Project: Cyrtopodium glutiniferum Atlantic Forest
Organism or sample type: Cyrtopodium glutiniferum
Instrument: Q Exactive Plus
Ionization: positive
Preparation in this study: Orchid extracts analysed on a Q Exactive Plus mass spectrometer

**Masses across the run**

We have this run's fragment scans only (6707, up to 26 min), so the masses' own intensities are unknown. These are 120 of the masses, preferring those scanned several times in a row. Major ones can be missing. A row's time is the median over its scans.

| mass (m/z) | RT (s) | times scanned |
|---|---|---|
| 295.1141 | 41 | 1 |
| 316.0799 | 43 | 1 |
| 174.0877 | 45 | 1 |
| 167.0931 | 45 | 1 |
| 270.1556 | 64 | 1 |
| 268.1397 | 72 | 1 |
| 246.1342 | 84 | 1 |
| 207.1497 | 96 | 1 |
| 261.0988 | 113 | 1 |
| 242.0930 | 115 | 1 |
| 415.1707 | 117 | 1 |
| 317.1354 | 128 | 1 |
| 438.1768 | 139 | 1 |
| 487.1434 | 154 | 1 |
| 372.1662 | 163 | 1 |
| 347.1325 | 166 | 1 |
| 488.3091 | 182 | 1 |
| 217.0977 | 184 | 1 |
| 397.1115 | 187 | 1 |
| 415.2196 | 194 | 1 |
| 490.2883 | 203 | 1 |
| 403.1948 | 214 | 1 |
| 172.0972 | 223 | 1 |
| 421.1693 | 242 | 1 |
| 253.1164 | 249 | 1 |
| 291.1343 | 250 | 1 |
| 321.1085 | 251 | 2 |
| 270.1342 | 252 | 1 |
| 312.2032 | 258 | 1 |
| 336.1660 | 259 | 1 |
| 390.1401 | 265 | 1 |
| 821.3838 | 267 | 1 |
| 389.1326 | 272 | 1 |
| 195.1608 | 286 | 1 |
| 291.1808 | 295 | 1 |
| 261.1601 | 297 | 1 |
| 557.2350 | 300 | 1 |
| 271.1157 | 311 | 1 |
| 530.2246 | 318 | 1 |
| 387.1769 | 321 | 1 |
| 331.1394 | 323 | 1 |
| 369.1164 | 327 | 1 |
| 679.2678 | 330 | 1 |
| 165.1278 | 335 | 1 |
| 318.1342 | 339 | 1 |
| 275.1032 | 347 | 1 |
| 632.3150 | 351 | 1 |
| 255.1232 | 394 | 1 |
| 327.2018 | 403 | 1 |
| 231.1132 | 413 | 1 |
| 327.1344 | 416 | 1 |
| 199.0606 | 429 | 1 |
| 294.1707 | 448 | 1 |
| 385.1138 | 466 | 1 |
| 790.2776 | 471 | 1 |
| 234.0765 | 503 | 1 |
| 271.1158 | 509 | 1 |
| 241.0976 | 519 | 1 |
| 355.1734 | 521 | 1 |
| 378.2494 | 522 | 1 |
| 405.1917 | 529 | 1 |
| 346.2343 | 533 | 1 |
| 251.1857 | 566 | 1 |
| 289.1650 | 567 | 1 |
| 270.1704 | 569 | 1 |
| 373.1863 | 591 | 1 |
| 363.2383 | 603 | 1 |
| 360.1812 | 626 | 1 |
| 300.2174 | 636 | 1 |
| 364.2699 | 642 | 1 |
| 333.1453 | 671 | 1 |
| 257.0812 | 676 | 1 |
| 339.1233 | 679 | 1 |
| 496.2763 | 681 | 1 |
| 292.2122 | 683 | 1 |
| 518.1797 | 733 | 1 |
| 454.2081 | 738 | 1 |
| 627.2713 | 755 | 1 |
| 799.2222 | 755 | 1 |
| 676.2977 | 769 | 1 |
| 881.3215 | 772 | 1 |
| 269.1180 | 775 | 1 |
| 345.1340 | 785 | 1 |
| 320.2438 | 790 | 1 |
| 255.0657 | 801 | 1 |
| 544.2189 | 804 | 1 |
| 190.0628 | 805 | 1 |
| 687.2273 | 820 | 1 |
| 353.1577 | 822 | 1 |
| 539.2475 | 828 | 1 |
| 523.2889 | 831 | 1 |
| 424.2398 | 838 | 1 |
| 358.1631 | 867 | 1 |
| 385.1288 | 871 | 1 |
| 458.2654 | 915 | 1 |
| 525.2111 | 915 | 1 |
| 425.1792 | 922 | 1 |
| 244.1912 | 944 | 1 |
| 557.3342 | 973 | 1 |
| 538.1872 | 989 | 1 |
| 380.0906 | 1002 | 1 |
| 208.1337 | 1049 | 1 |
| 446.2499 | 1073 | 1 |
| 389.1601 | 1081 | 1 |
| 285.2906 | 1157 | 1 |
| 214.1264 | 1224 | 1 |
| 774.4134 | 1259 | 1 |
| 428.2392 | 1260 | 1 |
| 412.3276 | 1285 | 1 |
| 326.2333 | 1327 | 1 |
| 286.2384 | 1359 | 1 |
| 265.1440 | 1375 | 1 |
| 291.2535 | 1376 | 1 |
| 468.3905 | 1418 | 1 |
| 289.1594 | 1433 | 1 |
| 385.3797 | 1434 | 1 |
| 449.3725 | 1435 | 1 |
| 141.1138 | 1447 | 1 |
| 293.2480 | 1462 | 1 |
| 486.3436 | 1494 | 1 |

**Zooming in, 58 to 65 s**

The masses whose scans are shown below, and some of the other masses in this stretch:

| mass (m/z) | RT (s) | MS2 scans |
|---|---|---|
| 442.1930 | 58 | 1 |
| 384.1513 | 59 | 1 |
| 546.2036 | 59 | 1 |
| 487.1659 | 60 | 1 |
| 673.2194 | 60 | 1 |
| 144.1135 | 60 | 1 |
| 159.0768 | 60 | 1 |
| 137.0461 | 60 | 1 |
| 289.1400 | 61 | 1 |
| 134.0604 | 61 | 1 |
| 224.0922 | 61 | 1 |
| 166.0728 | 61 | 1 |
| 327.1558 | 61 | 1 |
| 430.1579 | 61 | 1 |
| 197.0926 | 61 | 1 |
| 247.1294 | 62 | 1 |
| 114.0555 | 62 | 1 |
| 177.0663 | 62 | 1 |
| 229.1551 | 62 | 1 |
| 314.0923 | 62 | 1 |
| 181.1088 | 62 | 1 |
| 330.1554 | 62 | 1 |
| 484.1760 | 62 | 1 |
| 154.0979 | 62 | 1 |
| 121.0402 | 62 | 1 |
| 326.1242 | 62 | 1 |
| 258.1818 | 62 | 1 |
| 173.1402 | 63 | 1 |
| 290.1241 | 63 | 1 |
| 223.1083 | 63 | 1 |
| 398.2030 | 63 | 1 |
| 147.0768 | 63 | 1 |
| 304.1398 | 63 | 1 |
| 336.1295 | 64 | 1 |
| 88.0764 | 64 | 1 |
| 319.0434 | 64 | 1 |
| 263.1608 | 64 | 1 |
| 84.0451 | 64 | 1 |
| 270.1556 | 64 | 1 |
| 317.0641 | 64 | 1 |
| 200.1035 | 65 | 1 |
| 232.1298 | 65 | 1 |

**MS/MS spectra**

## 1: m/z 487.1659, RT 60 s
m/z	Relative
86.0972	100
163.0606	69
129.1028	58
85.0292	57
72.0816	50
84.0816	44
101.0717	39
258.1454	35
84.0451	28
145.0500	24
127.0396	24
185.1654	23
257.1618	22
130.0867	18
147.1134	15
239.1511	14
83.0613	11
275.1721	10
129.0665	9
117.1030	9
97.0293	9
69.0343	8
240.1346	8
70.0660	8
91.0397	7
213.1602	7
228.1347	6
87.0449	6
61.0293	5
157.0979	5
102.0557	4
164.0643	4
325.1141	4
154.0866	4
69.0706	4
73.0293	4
Neutral losses: C12H20O10 to 163.0606. Low-mass fragments fit 147.1134 C6H15N2O2+, 145.0500 C6H9O4+, 130.0867 C6H12NO2+, 129.1028 C6H13N2O+, 129.0665 C5H9N2O2+, 127.0396 C6H7O3+, 117.1030 C5H13N2O+, 101.0717 C4H9N2O+, 97.0293 C5H5O2+, 91.0397 C3H7O3+, 87.0449 C4H7O2+, 86.0972 C5H12N+, 85.0292 C4H5O2+, 84.0816 C5H10N+, 84.0451 C4H6NO+, 83.0613 C4H7N2+, 72.0816 C4H10N+, 69.0343 C4H5O+. Commonly read as 86.0972 (leucine or isoleucine immonium), 84.0816 (lysine or pipecolate immonium), 84.0451 (glutamate or glutamine fragment), though other structures fit. Candidate ion formulas, none certain: C23H27N4O6S+ 0.24. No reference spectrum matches.

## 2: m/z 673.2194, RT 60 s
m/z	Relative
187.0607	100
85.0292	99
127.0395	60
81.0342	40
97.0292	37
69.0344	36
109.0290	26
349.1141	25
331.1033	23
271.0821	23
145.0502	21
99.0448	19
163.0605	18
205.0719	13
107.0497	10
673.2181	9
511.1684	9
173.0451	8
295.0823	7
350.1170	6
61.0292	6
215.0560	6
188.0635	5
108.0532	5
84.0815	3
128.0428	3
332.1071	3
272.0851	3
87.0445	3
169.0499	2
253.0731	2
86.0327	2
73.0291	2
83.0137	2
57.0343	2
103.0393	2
Ion C26H41O20+, likely [M+H]+ of C26H40O20; structure open. Estimated probability 0.75.
Peaks: 673.2181 = C26H41O20+ (precursor); 511.1684 = C20H31O15+; 349.1141 = C14H21O10+; 331.1033 = C14H19O9+; 295.0823 = C14H15O7+; 271.0821 = C12H15O7+; 215.0560 = C9H11O6+; 205.0719 = C8H13O6+; 187.0607 = C8H11O5+; 173.0451 = C7H9O5+; 163.0605 = C6H11O5+; 145.0502 = C6H9O4+; 127.0395 = C6H7O3+; 109.0290 = C6H5O2+; 107.0497 = C7H7O+; 99.0448 = C5H7O2+; 97.0292 = C5H5O2+; 85.0292 = C4H5O2+; 81.0342 = C5H5O+; 69.0344 = C4H5O+; 61.0292 = C2H5O2+

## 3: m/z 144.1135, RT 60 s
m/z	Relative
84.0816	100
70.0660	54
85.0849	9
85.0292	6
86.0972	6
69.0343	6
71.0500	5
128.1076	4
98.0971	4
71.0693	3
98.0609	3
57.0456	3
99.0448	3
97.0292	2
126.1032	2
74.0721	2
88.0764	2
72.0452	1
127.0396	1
Ion C6H14N3O+, likely [M+H]+ of C6H13N3O; structure open. Estimated probability 0.77.
Peaks: 86.0972 = C5H12N+ (CH2N2O lost); 84.0816 = C5H10N+ (CH4N2O lost); 71.0500 = C4H7O+ (C2H7N3 lost); 70.0660 = C4H8N+ (C2H6N2O lost); 69.0343 = C4H5O+ (C2H9N3 lost)

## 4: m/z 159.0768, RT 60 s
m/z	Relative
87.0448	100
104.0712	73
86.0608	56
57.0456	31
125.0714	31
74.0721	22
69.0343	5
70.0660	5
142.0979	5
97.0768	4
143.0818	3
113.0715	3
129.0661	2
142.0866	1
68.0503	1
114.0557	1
The ion is C6H11N2O3+. Estimated probability 0.98.
Peaks: 104.0712 = C4H10NO2+ (C2HNO lost); 87.0448 = C4H7O2+ (C2H4N2O lost); 86.0608 = C4H8NO+ (C2H3NO2 lost); 70.0660 = C4H8N+ (C2H3NO3 lost); 69.0343 = C4H5O+ (C2H6N2O2 lost); 57.0456 = C2H5N2+

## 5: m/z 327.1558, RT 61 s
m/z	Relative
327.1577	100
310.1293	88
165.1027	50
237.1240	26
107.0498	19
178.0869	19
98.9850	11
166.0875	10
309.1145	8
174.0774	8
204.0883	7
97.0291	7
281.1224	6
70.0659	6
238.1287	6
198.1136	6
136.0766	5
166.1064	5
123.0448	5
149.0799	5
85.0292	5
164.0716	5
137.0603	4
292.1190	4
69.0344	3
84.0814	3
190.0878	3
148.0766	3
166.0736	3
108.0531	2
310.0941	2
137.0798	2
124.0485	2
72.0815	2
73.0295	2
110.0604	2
The ion is C15H23N2O6+. Estimated probability 0.96.
Peaks: 327.1577 = C15H23N2O6+ (precursor); 310.1293 = C15H20NO6+ (NH3 lost); 292.1190 = C15H18NO5+ (H2O + NH3 lost); 237.1240 = C12H17N2O3+ (C3H6O3 lost); 204.0883 = C8H14NO5+; 198.1136 = C10H16NO3+; 178.0869 = C10H12NO2+; 174.0774 = C7H12NO4+; 166.0875 = C9H12NO2+; 165.1027 = C9H13N2O+; 164.0716 = C9H10NO2+; 137.0603 = C8H9O2+; 136.0766 = C8H10NO+; 123.0448 = C7H7O2+; 107.0498 = C7H7O+; 97.0291 = C5H5O2+; 85.0292 = C4H5O2+; 70.0659 = C4H8N+

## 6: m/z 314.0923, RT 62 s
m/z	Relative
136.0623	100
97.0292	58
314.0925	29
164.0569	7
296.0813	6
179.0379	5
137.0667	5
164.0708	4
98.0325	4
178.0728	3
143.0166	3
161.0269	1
[M+H]+ of C11H15N5O4S. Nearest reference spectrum 5'-Deoxy-5'-(methylsulfinyl)adenosine, n1cn(C2OC(CS(C)=O)C(O)C2O)c2ncnc(N)c12; the fit is partial, so an isomer is as likely.
Peaks: 314.0925 = C11H16N5O4S+ (precursor); 178.0728 = C7H8N5O+; 164.0569 = C6H6N5O+; 143.0166 = C6H7O2S+; 136.0623 = C5H6N5+; 97.0292 = C5H5O2+

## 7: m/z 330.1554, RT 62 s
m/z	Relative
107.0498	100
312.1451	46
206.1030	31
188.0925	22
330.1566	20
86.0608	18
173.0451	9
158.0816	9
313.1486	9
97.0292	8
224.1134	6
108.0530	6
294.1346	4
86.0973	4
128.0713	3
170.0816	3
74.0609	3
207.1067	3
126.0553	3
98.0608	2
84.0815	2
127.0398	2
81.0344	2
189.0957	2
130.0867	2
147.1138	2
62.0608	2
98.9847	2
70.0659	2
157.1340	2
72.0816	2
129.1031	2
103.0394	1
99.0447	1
Ion C15H24NO7+, likely [M+H]+ of C15H23NO7; structure open. Estimated probability 0.98.
Peaks: 330.1566 = C15H24NO7+ (precursor); 312.1451 = C15H22NO6+ (H2O lost); 294.1346 = C15H20NO5+ (2 H2O lost); 224.1134 = C8H18NO6+; 206.1030 = C8H16NO5+; 188.0925 = C8H14NO4+; 173.0451 = C7H9O5+; 158.0816 = C7H12NO3+; 107.0498 = C7H7O+; 97.0292 = C5H5O2+; 86.0608 = C4H8NO+

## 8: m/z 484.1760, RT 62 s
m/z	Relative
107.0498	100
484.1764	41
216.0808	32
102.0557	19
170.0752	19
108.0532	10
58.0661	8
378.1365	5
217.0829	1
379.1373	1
Low-mass fragments fit 107.0498 C7H7O+, 102.0557 C4H8NO2+. Candidate ion formulas, none certain: C21H30N3O8S+ 0.45. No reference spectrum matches.

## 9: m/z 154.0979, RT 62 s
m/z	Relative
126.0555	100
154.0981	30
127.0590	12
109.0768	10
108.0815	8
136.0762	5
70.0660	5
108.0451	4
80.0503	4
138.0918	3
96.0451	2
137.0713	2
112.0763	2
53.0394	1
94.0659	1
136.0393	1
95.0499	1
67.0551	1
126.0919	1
The ion is C7H12N3O+.

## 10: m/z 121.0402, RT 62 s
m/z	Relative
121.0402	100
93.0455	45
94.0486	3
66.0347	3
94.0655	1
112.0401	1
Ion C6H5N2O+, likely [M+H]+ of C6H4N2O; structure open. Estimated probability 0.78.
Peaks: 121.0402 = C6H5N2O+ (precursor); 93.0455 = C5H5N2+ (CO lost); 66.0347 = C4H4N+ (C2HNO lost)

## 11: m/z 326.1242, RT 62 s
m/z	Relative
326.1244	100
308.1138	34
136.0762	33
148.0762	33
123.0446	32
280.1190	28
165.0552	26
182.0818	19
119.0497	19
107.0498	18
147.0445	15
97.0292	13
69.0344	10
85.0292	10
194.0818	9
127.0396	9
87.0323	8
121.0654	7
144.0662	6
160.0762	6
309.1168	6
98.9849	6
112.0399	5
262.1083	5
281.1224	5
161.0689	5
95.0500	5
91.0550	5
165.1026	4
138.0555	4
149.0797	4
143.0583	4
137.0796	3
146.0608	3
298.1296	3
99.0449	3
Likely N-Fructosyl tyrosine, O=C(O)C(Cc1ccc(O)cc1)NCC1(O)OC(CO)C(O)C1O or a close isomer (C15H21NO8, [M+H-H2O]+). Estimated probability 0.72.
Candidates for C15H21NO8 [M+H-H2O]+, with the chance of each: N-Fructosyl tyrosine, O=C(O)C(Cc1ccc(O)cc1)NCC1(O)OC(CO)C(O)C1O, p=0.25; N-(1-deoxy-fructopyranos-1-yl)-tyrosine betaine, O=C(O)C(Cc1ccc(O)cc1)NCC1(O)OCC(O)C(O)C1O, p=0.12; O=C(O)C(Cc1ccc(O)cc1)NCC(=O)C(O)C(O)C(O)CO, p=0.08; O=C(O)C(Cc1ccc(O)cc1)NC1(CO)OC(CO)C(O)C1O, p=0.07; none of these, p=0.48
Peaks: 326.1244 = C15H20NO7+ (precursor); 308.1138 = C15H18NO6+ (H2O lost); 298.1296 = C14H20NO6+ (CO lost); 280.1190 = C14H18NO5+ (CH2O2 lost); 262.1083 = C14H16NO4+ (CH2O2 + H2O lost); 194.0818 = C10H12NO3+; 182.0818 = C9H12NO3+; 165.0552 = C9H9O3+; 160.0762 = C10H10NO+; 148.0762 = C9H10NO+; 147.0445 = C9H7O2+; 146.0608 = C9H8NO+; 144.0662 = C6H10NO3+; 138.0555 = C7H8NO2+; 136.0762 = C8H10NO+; 127.0396 = C6H7O3+; 123.0446 = C7H7O2+; 121.0654 = C8H9O+; 119.0497 = C8H7O+; 112.0399 = C5H6NO2+; 107.0498 = C7H7O+; 99.0449 = C5H7O2+; 97.0292 = C5H5O2+; 95.0500 = C6H7O+; 91.0550 = C7H7+; 85.0292 = C4H5O2+; 69.0344 = C4H5O+

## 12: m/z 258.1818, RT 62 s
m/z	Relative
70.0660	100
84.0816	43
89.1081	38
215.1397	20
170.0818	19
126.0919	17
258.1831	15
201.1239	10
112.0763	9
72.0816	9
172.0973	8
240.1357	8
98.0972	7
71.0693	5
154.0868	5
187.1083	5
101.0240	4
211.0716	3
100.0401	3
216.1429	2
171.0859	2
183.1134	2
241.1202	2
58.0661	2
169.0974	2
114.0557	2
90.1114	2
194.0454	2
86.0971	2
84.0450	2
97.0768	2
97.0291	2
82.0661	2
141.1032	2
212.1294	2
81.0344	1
Tentative composition C12H24N3O3+. Estimated probability 0.51.
Peaks: 258.1831 = C12H24N3O3+ (precursor); 215.1397 = C10H19N2O3+ (C2H5N lost); 201.1239 = C9H17N2O3+ (C3H7N lost); 187.1083 = C8H15N2O3+ (C4H9N lost); 172.0973 = C8H14NO3+ (C4H10N2 lost); 170.0818 = C8H12NO3+ (C4H12N2 lost); 154.0868 = C8H12NO2+; 126.0919 = C7H12NO+; 112.0763 = C6H10NO+; 98.0972 = C6H12N+; 89.1081 = C4H13N2+; 84.0816 = C5H10N+; 72.0816 = C4H10N+; 70.0660 = C4H8N+

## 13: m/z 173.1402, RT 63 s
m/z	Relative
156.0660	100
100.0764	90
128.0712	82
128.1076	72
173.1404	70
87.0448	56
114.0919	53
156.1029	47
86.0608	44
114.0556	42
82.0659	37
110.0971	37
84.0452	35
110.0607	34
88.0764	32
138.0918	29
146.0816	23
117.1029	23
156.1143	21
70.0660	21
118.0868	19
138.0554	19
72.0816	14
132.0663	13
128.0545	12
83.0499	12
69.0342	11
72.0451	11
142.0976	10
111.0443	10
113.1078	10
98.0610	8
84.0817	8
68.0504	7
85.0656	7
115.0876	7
Tentative composition C7H17N4O+.

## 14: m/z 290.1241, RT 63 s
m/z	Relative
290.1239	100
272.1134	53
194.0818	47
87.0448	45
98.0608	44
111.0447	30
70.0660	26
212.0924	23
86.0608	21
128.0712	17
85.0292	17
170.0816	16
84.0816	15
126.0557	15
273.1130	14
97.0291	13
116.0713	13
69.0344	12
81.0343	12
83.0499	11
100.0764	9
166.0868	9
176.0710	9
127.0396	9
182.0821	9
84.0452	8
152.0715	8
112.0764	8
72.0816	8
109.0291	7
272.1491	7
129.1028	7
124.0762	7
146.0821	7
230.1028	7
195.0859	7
The ion is C12H20NO7+. Estimated probability 1.00.
Peaks: 290.1239 = C12H20NO7+ (precursor); 272.1134 = C12H18NO6+ (H2O lost); 230.1028 = C10H16NO5+ (C2H4O2 lost); 212.0924 = C10H14NO4+ (C2H6O3 lost); 194.0818 = C10H12NO3+; 182.0821 = C9H12NO3+; 176.0710 = C10H10NO2+; 170.0816 = C8H12NO3+; 166.0868 = C9H12NO2+; 152.0715 = C8H10NO2+; 146.0821 = C6H12NO3+; 128.0712 = C6H10NO2+; 127.0396 = C6H7O3+; 126.0557 = C6H8NO2+; 124.0762 = C7H10NO+; 116.0713 = C5H10NO2+; 112.0764 = C6H10NO+; 111.0447 = C6H7O2+; 109.0291 = C6H5O2+; 100.0764 = C5H10NO+; 98.0608 = C5H8NO+; 97.0291 = C5H5O2+; 87.0448 = C4H7O2+; 86.0608 = C4H8NO+; 85.0292 = C4H5O2+; 84.0816 = C5H10N+; 84.0452 = C4H6NO+; 83.0499 = C5H7O+; 81.0343 = C5H5O+; 72.0816 = C4H10N+; 70.0660 = C4H8N+; 69.0344 = C4H5O+

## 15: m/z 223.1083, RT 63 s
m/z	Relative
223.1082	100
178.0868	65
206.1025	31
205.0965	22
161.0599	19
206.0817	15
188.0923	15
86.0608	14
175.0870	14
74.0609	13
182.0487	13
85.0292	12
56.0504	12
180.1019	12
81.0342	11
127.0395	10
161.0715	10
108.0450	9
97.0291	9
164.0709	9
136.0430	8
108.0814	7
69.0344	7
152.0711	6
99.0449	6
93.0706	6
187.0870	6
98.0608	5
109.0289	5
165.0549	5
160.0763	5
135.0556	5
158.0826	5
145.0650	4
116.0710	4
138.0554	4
Ion C11H15N2O3+, likely [M+H]+ of C11H14N2O3; structure open. Estimated probability 0.83.
Peaks: 223.1082 = C11H15N2O3+ (precursor); 206.0817 = C11H12NO3+ (NH3 lost); 187.0870 = C11H11N2O+ (2 H2O lost); 178.0868 = C10H12NO2+ (CH3NO lost); 175.0870 = C10H11N2O+ (CH4O2 lost); 165.0549 = C9H9O3+ (C2H6N2 lost); 164.0709 = C9H10NO2+ (C2H5NO lost); 161.0715 = C9H9N2O+ (C2H6O2 lost); 161.0599 = C10H9O2+ (CH6N2O lost); 160.0763 = C10H10NO+ (CH5NO2 lost); 158.0826 = C7H12NO3+ (C4H3N lost); 152.0711 = C8H10NO2+ (C3H5NO lost); 145.0650 = C10H9O+ (CH6N2O2 lost); 138.0554 = C7H8NO2+ (C4H7NO lost); 135.0556 = C7H7N2O+ (C4H8O2 lost); 127.0395 = C6H7O3+ (C5H8N2 lost); 116.0710 = C5H10NO2+; 109.0289 = C6H5O2+; 108.0814 = C7H10N+; 108.0450 = C6H6NO+; 99.0449 = C5H7O2+; 98.0608 = C5H8NO+; 97.0291 = C5H5O2+; 93.0706 = C7H9+; 86.0608 = C4H8NO+; 85.0292 = C4H5O2+; 81.0342 = C5H5O+; 74.0609 = C3H8NO+; 69.0344 = C4H5O+; 56.0504 = C3H6N+

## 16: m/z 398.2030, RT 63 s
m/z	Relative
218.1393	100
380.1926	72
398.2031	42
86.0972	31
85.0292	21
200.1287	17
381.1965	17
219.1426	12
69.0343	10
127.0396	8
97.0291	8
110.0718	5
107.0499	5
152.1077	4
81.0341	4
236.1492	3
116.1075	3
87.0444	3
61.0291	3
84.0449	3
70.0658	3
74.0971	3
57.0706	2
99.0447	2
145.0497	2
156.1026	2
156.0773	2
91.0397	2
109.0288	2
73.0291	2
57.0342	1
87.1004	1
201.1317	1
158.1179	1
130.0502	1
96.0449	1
Ion C16H32NO10+, likely [M+H]+ of C16H31NO10; structure open. Estimated probability 0.97.
Peaks: 398.2031 = C16H32NO10+ (precursor); 380.1926 = C16H30NO9+ (H2O lost); 218.1393 = C10H20NO4+; 200.1287 = C10H18NO3+; 152.1077 = C9H14NO+; 127.0396 = C6H7O3+; 107.0499 = C7H7O+; 97.0291 = C5H5O2+; 86.0972 = C5H12N+; 85.0292 = C4H5O2+; 69.0343 = C4H5O+

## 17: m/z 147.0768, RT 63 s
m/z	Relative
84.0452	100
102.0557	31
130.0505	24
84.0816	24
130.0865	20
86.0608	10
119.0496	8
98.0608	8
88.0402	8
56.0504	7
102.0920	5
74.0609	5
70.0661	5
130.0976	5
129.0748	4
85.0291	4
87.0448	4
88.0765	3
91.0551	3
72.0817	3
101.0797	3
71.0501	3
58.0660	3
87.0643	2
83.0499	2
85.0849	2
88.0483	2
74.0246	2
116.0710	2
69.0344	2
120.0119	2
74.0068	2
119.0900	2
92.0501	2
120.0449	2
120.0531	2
Ion C5H11N2O3+, likely [M+H]+ of C5H10N2O3; structure open. Estimated probability 0.76.
Peaks: 130.0505 = C5H8NO3+ (NH3 lost); 102.0557 = C4H8NO2+ (CH3NO lost); 88.0402 = C3H6NO2+ (C2H5NO lost); 86.0608 = C4H8NO+ (CH3NO2 lost); 84.0452 = C4H6NO+ (CH5NO2 lost); 74.0609 = C3H8NO+ (C2H3NO2 lost); 70.0661 = C4H8N+ (CH3NO3 lost); 56.0504 = C3H6N+ (C2H5NO3 lost)

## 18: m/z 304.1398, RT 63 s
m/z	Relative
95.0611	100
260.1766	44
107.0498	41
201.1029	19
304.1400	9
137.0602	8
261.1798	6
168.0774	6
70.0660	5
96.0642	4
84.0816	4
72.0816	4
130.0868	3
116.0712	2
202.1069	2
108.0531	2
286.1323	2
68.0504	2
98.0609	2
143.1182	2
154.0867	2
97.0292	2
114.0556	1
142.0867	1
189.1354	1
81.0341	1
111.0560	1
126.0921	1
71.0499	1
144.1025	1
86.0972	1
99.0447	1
The ion is C13H22NO7+. A better scan would help confirm this. Much of the strong signal is not assigned to this ion.

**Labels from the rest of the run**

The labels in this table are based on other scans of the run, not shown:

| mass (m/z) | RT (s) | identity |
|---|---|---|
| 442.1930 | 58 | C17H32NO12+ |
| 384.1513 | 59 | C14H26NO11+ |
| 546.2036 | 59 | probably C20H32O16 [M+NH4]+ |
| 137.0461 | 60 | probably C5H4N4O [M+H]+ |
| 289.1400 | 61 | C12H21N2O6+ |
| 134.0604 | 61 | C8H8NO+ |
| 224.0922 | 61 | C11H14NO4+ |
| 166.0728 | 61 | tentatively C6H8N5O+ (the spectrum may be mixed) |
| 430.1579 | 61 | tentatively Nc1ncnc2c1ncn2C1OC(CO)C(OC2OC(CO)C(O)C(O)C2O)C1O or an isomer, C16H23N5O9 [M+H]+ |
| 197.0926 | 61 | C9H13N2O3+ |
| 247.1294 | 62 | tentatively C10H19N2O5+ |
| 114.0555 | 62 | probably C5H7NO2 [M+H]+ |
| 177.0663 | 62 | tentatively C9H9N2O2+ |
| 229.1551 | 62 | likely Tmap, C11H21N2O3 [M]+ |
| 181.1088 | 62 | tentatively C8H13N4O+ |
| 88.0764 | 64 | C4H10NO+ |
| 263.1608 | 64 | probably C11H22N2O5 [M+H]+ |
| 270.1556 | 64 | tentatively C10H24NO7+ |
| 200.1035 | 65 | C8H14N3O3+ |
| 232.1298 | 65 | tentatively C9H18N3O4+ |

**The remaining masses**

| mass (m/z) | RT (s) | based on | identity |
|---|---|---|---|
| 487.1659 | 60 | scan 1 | unknown |
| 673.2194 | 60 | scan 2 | probably C26H40O20 [M+H]+ |
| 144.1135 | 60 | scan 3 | probably C6H13N3O [M+H]+ |
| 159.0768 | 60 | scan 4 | C6H11N2O3+ |
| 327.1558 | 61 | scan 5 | C15H23N2O6+ |
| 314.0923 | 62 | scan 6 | tentatively 5'-Deoxy-5'-(methylsulfinyl)adenosine or an isomer, C11H15N5O4S [M+H]+ |
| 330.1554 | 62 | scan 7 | probably C15H23NO7 [M+H]+ |
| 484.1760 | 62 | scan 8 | unknown |
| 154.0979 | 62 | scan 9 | probably C7H12N3O+ |
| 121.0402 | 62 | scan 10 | probably C6H4N2O [M+H]+ |
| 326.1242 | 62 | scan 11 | likely N-Fructosyl tyrosine or an isomer, C15H21NO8 [M+H-H2O]+ |
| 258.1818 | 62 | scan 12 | tentatively C12H24N3O3+ |
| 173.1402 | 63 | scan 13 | tentatively C7H17N4O+ |
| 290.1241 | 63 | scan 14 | C12H20NO7+ |
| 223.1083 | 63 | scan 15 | probably C11H14N2O3 [M+H]+ |
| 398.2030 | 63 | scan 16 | probably C16H31NO10 [M+H]+ |
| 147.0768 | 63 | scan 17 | probably C5H10N2O3 [M+H]+ |
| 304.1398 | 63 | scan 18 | probably C13H22NO7+ (the spectrum may be mixed) |
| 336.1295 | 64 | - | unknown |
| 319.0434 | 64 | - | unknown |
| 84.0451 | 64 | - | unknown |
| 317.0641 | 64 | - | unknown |